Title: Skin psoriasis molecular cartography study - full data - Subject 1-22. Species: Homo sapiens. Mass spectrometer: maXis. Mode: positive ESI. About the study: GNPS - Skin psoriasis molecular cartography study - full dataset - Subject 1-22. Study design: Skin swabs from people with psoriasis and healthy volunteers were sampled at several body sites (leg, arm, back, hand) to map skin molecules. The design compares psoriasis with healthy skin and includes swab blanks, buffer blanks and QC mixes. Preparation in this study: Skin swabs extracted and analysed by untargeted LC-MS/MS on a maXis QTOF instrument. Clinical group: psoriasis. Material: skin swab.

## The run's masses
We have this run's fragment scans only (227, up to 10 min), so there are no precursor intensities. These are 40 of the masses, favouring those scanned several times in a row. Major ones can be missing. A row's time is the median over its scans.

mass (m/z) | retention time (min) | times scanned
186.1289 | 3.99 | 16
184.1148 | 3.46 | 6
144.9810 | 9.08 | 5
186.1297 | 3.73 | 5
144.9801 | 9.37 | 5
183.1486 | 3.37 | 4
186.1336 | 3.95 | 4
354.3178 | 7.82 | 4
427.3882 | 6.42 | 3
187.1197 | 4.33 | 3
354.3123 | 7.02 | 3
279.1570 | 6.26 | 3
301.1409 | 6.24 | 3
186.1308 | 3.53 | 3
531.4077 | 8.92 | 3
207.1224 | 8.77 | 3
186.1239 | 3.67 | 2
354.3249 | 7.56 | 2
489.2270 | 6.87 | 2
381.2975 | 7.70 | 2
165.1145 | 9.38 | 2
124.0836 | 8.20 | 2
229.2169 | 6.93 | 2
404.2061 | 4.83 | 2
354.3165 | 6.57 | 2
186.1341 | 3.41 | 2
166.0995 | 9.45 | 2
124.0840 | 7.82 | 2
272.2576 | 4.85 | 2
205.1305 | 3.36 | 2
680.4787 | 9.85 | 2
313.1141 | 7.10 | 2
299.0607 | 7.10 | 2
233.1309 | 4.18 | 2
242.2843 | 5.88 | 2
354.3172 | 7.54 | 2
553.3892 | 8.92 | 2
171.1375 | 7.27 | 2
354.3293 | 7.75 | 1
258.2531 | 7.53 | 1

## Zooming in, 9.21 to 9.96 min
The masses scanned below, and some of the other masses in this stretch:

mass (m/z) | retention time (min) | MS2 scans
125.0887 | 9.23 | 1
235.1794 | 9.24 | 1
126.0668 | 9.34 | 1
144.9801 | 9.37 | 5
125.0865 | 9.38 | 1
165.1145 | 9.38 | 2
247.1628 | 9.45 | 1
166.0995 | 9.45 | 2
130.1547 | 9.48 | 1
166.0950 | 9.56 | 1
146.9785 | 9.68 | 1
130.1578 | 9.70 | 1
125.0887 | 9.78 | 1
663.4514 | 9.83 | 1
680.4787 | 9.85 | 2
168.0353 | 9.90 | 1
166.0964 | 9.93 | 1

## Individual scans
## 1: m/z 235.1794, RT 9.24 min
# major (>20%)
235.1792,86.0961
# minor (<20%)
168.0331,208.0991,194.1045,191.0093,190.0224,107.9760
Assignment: Tentative composition C14H23N2O+.

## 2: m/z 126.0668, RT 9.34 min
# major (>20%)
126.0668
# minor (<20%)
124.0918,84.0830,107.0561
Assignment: Tentative composition C5H8N3O+. This scan alone may not settle the call.

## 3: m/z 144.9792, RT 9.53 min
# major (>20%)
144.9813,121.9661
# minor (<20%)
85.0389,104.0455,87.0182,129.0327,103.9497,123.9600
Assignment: Likely inorganic or metal-containing ion. This scan alone may not settle the call.

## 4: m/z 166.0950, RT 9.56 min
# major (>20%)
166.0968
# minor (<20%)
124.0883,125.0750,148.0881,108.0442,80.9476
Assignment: Likely formula C8H11N3O ([M+H]+, ion C8H12N3O+).

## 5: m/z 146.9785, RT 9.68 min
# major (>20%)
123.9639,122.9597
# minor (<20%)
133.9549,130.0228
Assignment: Likely inorganic or metal-containing ion.

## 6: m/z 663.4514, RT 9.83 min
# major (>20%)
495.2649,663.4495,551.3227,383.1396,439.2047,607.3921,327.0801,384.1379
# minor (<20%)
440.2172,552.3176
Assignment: Precursor loses C4H8 to 607.3921. [M+H]+ of C42H63O4P; best candidate, uncertain: Tris(2,4-di-tert-butylphenyl)phosphate, CC(C)(C)c1ccc(OP(=O)(Oc2ccc(C(C)(C)C)cc2C(C)(C)C)Oc2ccc(C(C)(C)C)cc2C(C)(C)C)c(C(C)(C)C)c1.
Structure candidates for C42H63O4P [M+H]+, most likely first: Tris(2,4-di-tert-butylphenyl)phosphate, CC(C)(C)c1ccc(OP(=O)(Oc2ccc(C(C)(C)C)cc2C(C)(C)C)Oc2ccc(C(C)(C)C)cc2C(C)(C)C)c(C(C)(C)C)c1 (50%); tris(2,5-ditert-butylphenyl) phosphate, CC(C)(C)c1ccc(C(C)(C)C)c(OP(=O)(Oc2cc(C(C)(C)C)ccc2C(C)(C)C)Oc2cc(C(C)(C)C)ccc2C(C)(C)C)c1 (5%); tris(3,4-ditert-butylphenyl) phosphate, CC(C)(C)c1ccc(OP(=O)(Oc2ccc(C(C)(C)C)c(C(C)(C)C)c2)Oc2ccc(C(C)(C)C)c(C(C)(C)C)c2)cc1C(C)(C)C (5%); tris(2,3-ditert-butylphenyl) phosphate, CC(C)(C)c1cccc(OP(=O)(Oc2cccc(C(C)(C)C)c2C(C)(C)C)Oc2cccc(C(C)(C)C)c2C(C)(C)C)c1C(C)(C)C (4%); tris(3,5-ditert-butylphenyl) phosphate, CC(C)(C)c1cc(OP(=O)(Oc2cc(C(C)(C)C)cc(C(C)(C)C)c2)Oc2cc(C(C)(C)C)cc(C(C)(C)C)c2)cc(C(C)(C)C)c1 (3%); not listed (33%)

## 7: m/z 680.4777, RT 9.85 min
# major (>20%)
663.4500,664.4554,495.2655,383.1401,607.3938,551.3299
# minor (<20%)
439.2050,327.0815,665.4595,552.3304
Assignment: Appears at about the same time as scan 6, and the two masses fit one molecule, C42H63O4P, as [M+H]+ there and [M+NH4]+ here. Precursor loses NH3 to 663.4500. Likely Tris(2,4-di-tert-butylphenyl)phosphate, CC(C)(C)c1ccc(OP(=O)(Oc2ccc(C(C)(C)C)cc2C(C)(C)C)Oc2ccc(C(C)(C)C)cc2C(C)(C)C)c(C(C)(C)C)c1 (C42H63O4P, [M+NH4]+). Class: Organic phosphoric acids and derivatives.
Structure candidates for C42H63O4P [M+NH4]+, most likely first: Tris(2,4-di-tert-butylphenyl)phosphate, CC(C)(C)c1ccc(OP(=O)(Oc2ccc(C(C)(C)C)cc2C(C)(C)C)Oc2ccc(C(C)(C)C)cc2C(C)(C)C)c(C(C)(C)C)c1 (76%); not listed (24%)

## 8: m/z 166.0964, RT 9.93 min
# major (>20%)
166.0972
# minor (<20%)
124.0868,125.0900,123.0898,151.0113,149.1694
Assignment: Precursor loses C2H2O to 124.0868, HNCO to 123.0898. Likely formula C8H11N3O ([M+H]+, ion C8H12N3O+). This scan alone may not settle the call.

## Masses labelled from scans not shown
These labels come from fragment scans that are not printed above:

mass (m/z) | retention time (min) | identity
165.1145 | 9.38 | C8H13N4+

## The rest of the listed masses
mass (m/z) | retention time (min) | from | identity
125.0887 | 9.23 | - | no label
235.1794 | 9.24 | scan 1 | tentatively C14H23N2O+
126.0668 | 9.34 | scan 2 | tentatively C5H8N3O+
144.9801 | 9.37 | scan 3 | probably an inorganic or metal-containing ion
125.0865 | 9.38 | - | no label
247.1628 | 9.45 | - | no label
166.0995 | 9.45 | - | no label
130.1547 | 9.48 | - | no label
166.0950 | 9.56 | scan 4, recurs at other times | probably C8H11N3O [M+H]+ (perhaps background, or a peak's tail)
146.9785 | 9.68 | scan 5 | probably an inorganic or metal-containing ion
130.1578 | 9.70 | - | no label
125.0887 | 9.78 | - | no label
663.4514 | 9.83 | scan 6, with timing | probably [M+H]+ of the molecule that gives 680.4787 (likely Tris(2,4-di-tert-butylphenyl)phosphate), usually a lab contaminant
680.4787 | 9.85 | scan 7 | likely Tris(2,4-di-tert-butylphenyl)phosphate, C42H63O4P [M+NH4]+, usually a lab contaminant
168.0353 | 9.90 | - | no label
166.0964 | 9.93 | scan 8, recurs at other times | probably C8H11N3O [M+H]+ (perhaps background, or a peak's tail)

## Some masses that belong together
- At 9.85 min, 2 masses probably come from one molecule, likely Tris(2,4-di-tert-butylphenyl)phosphate (C42H63O4P), usually a lab contaminant: 680.4787 [M+NH4]+ and 663.4514 [M+H]+.